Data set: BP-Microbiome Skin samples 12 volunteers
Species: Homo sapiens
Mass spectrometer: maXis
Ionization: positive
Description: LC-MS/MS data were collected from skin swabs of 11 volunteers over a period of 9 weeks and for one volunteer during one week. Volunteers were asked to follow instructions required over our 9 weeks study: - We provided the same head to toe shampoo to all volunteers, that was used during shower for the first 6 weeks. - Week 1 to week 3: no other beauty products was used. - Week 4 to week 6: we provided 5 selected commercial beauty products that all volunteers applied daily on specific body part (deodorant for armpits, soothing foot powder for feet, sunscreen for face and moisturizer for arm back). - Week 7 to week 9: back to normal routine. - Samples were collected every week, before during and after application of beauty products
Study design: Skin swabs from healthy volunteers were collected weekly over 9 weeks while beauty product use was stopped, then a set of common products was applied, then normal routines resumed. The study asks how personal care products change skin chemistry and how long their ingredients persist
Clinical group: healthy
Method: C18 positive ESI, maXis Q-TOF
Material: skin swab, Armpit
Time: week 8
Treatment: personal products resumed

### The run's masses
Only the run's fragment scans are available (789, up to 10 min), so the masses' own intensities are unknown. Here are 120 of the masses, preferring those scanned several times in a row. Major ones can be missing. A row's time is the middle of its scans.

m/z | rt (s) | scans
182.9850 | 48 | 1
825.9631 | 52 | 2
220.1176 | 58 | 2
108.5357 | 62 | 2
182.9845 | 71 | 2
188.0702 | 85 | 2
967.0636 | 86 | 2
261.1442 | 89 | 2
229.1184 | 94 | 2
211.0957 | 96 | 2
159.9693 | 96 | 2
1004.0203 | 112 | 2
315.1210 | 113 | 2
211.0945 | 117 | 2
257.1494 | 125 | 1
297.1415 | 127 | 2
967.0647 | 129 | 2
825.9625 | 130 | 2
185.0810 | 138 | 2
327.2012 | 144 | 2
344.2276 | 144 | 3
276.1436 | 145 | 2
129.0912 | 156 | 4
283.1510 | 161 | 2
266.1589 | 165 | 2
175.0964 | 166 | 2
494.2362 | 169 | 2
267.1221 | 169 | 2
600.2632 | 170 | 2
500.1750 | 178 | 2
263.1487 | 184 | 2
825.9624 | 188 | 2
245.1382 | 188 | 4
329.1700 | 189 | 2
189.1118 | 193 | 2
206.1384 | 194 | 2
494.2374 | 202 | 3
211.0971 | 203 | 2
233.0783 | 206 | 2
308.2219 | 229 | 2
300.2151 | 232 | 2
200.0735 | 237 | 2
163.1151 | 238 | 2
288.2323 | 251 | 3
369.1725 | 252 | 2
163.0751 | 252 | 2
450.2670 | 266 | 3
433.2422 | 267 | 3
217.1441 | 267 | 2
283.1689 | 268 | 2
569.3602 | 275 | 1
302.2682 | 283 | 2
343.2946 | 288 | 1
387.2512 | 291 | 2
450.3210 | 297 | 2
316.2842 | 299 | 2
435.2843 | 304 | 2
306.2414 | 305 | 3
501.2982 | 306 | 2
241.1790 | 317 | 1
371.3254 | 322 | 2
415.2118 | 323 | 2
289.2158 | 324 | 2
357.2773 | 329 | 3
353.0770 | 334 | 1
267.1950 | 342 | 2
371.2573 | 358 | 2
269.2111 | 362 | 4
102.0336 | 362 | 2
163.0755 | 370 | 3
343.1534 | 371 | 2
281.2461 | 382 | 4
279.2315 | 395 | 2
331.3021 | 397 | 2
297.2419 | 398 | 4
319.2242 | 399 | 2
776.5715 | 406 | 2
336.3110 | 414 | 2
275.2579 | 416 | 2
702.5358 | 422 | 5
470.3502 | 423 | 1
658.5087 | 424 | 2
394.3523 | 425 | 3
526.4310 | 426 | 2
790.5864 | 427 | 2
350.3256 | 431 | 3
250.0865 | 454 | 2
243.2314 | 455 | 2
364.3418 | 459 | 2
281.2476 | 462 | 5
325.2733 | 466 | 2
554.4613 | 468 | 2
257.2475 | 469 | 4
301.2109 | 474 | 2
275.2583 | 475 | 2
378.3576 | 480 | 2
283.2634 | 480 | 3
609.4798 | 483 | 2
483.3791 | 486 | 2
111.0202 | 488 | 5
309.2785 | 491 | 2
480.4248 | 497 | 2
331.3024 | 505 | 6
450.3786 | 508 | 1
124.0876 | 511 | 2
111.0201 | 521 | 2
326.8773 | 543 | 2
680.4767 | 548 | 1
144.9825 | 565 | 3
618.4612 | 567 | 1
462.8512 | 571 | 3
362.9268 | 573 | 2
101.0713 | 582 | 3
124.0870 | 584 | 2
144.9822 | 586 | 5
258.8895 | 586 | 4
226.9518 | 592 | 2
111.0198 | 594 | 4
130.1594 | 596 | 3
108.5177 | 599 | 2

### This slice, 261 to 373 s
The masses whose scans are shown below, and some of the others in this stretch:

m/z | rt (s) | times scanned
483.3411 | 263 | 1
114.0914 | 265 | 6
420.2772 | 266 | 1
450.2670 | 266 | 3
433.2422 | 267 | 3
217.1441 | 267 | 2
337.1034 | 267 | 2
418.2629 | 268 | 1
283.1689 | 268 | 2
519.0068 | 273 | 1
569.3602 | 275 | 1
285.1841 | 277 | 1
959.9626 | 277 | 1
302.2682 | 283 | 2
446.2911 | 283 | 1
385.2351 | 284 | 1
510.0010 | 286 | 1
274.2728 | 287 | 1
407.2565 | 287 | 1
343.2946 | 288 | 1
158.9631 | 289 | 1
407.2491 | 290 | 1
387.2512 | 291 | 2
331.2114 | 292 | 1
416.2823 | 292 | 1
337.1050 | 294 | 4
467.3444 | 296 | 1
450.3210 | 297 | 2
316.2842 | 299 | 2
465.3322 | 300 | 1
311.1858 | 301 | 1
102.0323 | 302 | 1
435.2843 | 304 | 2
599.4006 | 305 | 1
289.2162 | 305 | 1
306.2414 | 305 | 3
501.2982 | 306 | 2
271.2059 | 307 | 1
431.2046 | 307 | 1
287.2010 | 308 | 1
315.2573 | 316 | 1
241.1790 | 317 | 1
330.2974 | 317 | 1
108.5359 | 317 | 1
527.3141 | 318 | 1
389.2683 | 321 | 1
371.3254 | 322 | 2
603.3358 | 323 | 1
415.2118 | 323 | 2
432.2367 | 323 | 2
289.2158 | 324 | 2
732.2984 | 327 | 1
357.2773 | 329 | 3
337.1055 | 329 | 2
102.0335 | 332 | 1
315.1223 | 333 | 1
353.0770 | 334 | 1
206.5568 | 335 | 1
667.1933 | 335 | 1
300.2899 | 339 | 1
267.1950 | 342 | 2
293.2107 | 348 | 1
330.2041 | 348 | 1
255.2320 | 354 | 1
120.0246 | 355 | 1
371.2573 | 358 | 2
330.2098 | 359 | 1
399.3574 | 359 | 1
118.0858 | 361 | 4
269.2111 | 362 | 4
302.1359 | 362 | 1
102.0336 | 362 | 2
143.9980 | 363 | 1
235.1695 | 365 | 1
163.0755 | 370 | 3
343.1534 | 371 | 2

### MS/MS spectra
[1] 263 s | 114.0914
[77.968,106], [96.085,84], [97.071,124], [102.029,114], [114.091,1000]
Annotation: The ion is C6H12NO+.

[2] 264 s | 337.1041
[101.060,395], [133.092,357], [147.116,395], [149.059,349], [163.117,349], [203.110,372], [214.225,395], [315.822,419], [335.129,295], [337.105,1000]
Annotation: Tentative composition C18H18NaO5+. This ion alone may not settle the call.

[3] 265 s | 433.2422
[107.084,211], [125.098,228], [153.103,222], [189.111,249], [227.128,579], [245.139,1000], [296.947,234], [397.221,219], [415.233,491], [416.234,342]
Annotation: Tentative composition C21H37O9+. This scan alone may not settle the call. Much of the strong signal is not assigned to this ion.

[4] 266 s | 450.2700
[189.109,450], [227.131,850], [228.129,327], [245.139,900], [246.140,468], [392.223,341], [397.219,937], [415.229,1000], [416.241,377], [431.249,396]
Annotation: The ion is C21H40NO9+. Estimated probability 0.98. Class: Glycerolipids. This scan alone may not settle the call.
Fragment ions: 245.139 C12H21O5+; 397.219 C21H33O7+ (loss of 2 H2O + NH3); 415.229 C21H35O8+ (loss of H2O + NH3)

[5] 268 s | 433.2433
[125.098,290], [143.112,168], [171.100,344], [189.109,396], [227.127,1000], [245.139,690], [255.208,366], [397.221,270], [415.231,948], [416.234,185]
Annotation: Tentative composition C21H37O9+.
Fragment ions: 171.100 C9H15O3+; 227.127 C12H19O4+; 245.139 C12H21O5+ (loss of C9H16O4); 255.208 C19H27+; 397.221 C21H33O7+ (loss of 2 H2O); 415.231 C21H35O8+ (loss of H2O)

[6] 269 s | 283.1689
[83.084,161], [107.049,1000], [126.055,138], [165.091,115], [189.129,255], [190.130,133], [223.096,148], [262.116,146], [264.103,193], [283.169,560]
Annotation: Tentative composition C19H23O2+. Estimated probability 0.67.
Fragment ions: 83.084 C6H11+; 107.049 C7H7O+ (loss of C12H16O); 165.091 C10H13O2+ (loss of C9H10); 189.129 C13H17O+ (loss of C6H6O); 283.169 C19H23O2+ precursor

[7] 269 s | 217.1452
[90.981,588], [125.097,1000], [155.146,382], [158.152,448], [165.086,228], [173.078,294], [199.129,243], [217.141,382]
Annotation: The ion is C11H21O4+. This scan alone may not settle the call. Much of the strong signal is not assigned to this ion.

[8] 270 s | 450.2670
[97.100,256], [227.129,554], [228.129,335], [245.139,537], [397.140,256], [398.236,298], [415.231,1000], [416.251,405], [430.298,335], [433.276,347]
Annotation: The ion is C21H40NO9+. This scan alone may not settle the call. Much of the strong signal is not assigned to this ion.

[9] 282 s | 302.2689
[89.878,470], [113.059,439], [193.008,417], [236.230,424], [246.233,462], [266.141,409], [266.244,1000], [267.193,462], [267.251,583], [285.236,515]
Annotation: Tentative composition C17H36NO3+. This scan alone may not settle the call. Much of the strong signal is not assigned to this ion.

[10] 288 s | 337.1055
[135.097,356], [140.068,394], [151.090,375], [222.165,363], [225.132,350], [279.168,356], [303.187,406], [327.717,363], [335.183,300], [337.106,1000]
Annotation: Tentative composition C18H18NaO5+. This ion alone may not settle the call. Much of the strong signal is not assigned to this ion.

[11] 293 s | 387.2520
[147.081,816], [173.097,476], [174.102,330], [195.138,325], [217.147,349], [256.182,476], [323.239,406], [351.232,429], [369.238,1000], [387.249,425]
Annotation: Tentative composition C24H35O4+. This scan alone may not settle the call.

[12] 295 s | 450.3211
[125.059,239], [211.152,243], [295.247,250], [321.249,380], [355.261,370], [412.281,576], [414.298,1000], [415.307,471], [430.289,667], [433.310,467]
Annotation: Tentative composition C26H44NO5+.

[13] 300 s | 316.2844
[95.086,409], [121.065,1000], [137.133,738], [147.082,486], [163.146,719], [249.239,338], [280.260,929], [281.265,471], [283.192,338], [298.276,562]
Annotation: Tentative composition C18H38NO3+. Much of the strong signal is not assigned to this ion.

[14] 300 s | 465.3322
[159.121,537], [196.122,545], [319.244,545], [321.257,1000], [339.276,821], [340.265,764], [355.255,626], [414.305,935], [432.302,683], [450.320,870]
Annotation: Tentative composition C26H45N2O5+. Estimated probability 0.51.
Fragment ions: 319.244 C24H31+; 321.257 C24H33+; 340.265 C23H34NO+

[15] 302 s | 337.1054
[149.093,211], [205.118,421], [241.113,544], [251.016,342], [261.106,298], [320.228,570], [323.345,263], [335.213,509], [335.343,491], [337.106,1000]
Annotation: Tentative composition C18H18NaO5+. This ion alone may not settle the call. Much of the strong signal is not assigned to this ion.

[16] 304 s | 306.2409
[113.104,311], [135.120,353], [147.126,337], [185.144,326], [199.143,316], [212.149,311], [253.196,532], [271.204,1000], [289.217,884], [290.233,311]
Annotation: Tentative composition C19H32NO2+.

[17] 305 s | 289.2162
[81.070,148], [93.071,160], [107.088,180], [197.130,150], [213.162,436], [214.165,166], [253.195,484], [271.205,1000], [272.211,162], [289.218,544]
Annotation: The ion is C19H29O2+. Estimated probability 1.00. Class: Steroids and steroid derivatives.
Ranked candidates for C19H28O2 [M+H]+: CC12CCC3C(CCC45OC4CCCC35C)C1CCC2=O, p=6%; androstanedione, CC12CCC3C(CCC4CC(=O)CCC43C)C1CCC2=O, p=6%; CC12CC3CCC4CC(=O)CCC4(C)C3CC1CCC2=O, p=3%; not listed, p=85%
Fragment ions: 81.070 C6H9+; 93.071 C7H9+ (loss of C12H20O2); 213.162 C16H21+ (loss of C3H8O2); 253.195 C19H25+ (loss of 2 H2O); 271.205 C19H27O+ (loss of H2O); 289.218 C19H29O2+ precursor

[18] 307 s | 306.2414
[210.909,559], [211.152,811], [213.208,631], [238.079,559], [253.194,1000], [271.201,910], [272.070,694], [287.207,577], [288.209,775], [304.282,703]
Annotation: Tentative composition C19H32NO2+. Much of the strong signal is not assigned to this ion.

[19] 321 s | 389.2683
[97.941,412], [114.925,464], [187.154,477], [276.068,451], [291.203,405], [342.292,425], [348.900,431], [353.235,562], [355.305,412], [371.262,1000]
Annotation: Tentative composition C24H37O4+. Much of the strong signal is not assigned to this ion.

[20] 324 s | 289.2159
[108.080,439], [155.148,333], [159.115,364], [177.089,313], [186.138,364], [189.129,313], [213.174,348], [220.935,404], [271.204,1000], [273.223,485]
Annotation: Tentative composition C19H29O2+. Much of the strong signal is not assigned to this ion.

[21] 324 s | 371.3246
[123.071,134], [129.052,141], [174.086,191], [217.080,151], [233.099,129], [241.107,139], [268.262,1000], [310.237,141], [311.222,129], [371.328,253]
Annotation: Tentative composition C21H43N2O3+. This scan alone may not settle the call.

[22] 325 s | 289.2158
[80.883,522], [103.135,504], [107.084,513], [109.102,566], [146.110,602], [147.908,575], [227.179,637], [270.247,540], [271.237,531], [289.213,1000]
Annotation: Fragments with one fitting formula: 109.102 C8H13+.

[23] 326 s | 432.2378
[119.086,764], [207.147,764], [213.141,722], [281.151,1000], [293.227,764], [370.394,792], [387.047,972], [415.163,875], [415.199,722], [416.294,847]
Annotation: The ion is C24H34NO6+. This scan alone may not settle the call.

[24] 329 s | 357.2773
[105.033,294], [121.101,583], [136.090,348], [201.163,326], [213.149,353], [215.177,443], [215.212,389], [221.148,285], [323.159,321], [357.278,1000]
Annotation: Tentative composition C19H37N2O4+. This scan alone may not settle the call. Much of the strong signal is not assigned to this ion.

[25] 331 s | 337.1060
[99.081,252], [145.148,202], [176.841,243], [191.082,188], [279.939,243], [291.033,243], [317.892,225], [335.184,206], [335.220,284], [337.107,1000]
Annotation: Tentative composition C18H18NaO5+. This ion alone may not settle the call.

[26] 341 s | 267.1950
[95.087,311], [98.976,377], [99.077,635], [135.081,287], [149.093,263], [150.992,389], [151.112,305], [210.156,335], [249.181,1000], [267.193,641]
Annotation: Tentative composition C16H27O3+. This scan alone may not settle the call. Much of the strong signal is not assigned to this ion.

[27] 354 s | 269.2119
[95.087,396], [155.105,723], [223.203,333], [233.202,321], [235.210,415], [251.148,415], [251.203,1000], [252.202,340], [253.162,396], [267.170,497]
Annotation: Tentative composition C16H29O3+. Much of the strong signal is not assigned to this ion.

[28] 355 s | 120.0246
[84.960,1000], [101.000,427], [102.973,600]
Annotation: Reads as inorganic or metal-containing ion. Estimated probability 0.80.

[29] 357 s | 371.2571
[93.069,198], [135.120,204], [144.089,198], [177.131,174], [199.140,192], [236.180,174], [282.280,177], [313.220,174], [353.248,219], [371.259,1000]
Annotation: Tentative composition C24H35O3+. This scan alone may not settle the call. Much of the strong signal is not assigned to this ion.

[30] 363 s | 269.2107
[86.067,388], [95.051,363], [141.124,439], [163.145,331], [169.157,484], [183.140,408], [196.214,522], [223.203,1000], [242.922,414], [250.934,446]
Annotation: Tentative composition C16H29O3+. This scan alone may not settle the call. Much of the strong signal is not assigned to this ion.

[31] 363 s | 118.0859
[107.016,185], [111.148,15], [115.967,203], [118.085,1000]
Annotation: Tentative composition C5H12NO2+. This scan alone may not settle the call.

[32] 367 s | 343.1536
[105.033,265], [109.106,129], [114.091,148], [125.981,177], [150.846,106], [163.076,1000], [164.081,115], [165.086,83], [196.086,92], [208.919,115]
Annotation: Likely Di(propylene glycol) dibenzoate, CC(COCC(C)OC(=O)c1ccccc1)OC(=O)c1ccccc1 (C20H22O5, [M+H]+). Estimated probability 0.83.
Ranked candidates for C20H22O5 [M+H]+: Di(propylene glycol) dibenzoate, CC(COCC(C)OC(=O)c1ccccc1)OC(=O)c1ccccc1, p=83%; 2-(2-benzoyloxypropoxy)propyl benzoate, CC(COC(=O)c1ccccc1)OCC(C)OC(=O)c1ccccc1, p=4%; 3-(3-benzoyloxypropoxy)propyl benzoate, O=C(OCCCOCCCOC(=O)c1ccccc1)c1ccccc1, p=3%; not listed, p=10%
Fragment ions: 105.033 C7H5O+ benzoyl; 163.076 C10H11O2+ (piece *CC(C)OC(=O)c1ccccc1)

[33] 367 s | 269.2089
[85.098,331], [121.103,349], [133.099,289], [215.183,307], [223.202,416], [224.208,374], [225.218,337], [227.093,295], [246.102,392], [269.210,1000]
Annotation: Tentative composition C16H29O3+. This scan alone may not settle the call. Much of the strong signal is not assigned to this ion.

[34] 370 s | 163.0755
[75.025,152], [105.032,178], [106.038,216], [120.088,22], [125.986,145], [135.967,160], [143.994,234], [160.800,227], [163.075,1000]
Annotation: Tentative composition C10H11O2+.

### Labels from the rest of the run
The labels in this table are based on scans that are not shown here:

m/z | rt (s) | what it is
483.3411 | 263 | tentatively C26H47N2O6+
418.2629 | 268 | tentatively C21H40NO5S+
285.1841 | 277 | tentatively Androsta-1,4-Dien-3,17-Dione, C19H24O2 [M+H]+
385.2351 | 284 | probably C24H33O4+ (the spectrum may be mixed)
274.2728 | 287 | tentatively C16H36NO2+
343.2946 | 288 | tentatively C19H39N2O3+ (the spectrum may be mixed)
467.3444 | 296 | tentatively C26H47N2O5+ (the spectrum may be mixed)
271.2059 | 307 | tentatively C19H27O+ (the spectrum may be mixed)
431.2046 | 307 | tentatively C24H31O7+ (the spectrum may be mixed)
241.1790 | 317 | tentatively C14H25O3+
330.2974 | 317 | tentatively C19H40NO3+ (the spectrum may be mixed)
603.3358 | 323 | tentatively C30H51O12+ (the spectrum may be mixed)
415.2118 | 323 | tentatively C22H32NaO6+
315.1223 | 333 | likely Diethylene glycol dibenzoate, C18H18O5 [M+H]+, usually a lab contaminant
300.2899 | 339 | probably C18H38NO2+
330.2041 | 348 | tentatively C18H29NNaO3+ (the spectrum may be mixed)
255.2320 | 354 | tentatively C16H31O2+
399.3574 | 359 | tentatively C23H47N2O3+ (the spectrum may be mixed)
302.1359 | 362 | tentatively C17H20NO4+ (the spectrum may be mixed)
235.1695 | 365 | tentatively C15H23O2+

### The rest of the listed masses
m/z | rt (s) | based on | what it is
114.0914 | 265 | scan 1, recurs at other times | probably C6H12NO+ (perhaps background, or a peak's tail)
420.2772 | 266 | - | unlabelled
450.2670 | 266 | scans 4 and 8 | probably C21H40NO9+
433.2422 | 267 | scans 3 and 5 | tentatively C21H37O9+ (the spectrum may be mixed)
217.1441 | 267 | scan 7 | probably C11H21O4+ (the spectrum may be mixed)
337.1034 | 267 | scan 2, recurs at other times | tentatively C18H18NaO5+ (perhaps background, or a peak's tail)
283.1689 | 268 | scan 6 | tentatively C19H23O2+
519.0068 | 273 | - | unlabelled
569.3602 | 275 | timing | probably [2M+H]+ of the molecule that gives 285.1841 (tentatively Androsta-1,4-Dien-3,17-Dione)
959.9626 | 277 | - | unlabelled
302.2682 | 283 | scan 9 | tentatively C17H36NO3+ (the spectrum may be mixed)
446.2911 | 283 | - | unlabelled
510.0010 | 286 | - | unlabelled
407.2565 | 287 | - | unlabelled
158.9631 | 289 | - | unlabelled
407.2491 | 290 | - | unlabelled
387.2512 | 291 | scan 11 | tentatively C24H35O4+
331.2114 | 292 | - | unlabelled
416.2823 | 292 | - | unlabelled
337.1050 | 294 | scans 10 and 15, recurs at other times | tentatively C18H18NaO5+ (the spectrum may be mixed) (perhaps background, or a peak's tail)
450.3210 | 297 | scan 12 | tentatively C26H44NO5+
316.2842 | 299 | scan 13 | tentatively C18H38NO3+ (the spectrum may be mixed)
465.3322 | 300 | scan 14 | tentatively C26H45N2O5+
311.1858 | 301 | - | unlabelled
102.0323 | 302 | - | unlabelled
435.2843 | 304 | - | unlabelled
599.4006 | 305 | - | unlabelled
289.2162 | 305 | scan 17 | C19H29O2+
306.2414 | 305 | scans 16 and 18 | tentatively C19H32NO2+
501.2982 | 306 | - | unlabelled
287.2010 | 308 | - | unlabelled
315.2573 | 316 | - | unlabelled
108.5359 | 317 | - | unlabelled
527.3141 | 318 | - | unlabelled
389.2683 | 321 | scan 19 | tentatively C24H37O4+ (the spectrum may be mixed)
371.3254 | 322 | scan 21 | tentatively C21H43N2O3+
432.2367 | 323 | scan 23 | probably C24H34NO6+
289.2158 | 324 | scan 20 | tentatively C19H29O2+ (the spectrum may be mixed)
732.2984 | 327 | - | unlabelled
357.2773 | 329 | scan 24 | tentatively C19H37N2O4+ (the spectrum may be mixed)
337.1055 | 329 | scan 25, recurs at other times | tentatively C18H18NaO5+ (perhaps background, or a peak's tail)
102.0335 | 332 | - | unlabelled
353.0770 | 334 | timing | probably [M+K]+ of the molecule that gives 315.1223 (likely Diethylene glycol dibenzoate), usually a lab contaminant
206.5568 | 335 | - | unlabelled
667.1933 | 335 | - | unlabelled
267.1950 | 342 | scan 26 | tentatively C16H27O3+ (the spectrum may be mixed)
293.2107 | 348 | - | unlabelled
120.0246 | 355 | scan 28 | probably an inorganic or metal-containing ion
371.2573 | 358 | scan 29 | tentatively C24H35O3+ (the spectrum may be mixed)
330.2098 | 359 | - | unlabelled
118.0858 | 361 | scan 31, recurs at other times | tentatively C5H12NO2+ (perhaps background, or a peak's tail)
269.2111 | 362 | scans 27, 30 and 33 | tentatively C16H29O3+ (the spectrum may be mixed)
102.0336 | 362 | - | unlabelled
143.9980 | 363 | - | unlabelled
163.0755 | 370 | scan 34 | tentatively C10H11O2+
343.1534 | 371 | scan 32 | likely Di(propylene glycol) dibenzoate, C20H22O5 [M+H]+, usually a lab contaminant

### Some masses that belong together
- At 277 s, 2 masses probably come from one molecule, tentatively Androsta-1,4-Dien-3,17-Dione (C19H24O2): 285.1841 [M+H]+ and 569.3602 [2M+H]+.
- At 333 s, 2 masses probably come from one molecule, likely Diethylene glycol dibenzoate (C18H18O5), usually a lab contaminant: 315.1223 [M+H]+ and 353.0770 [M+K]+.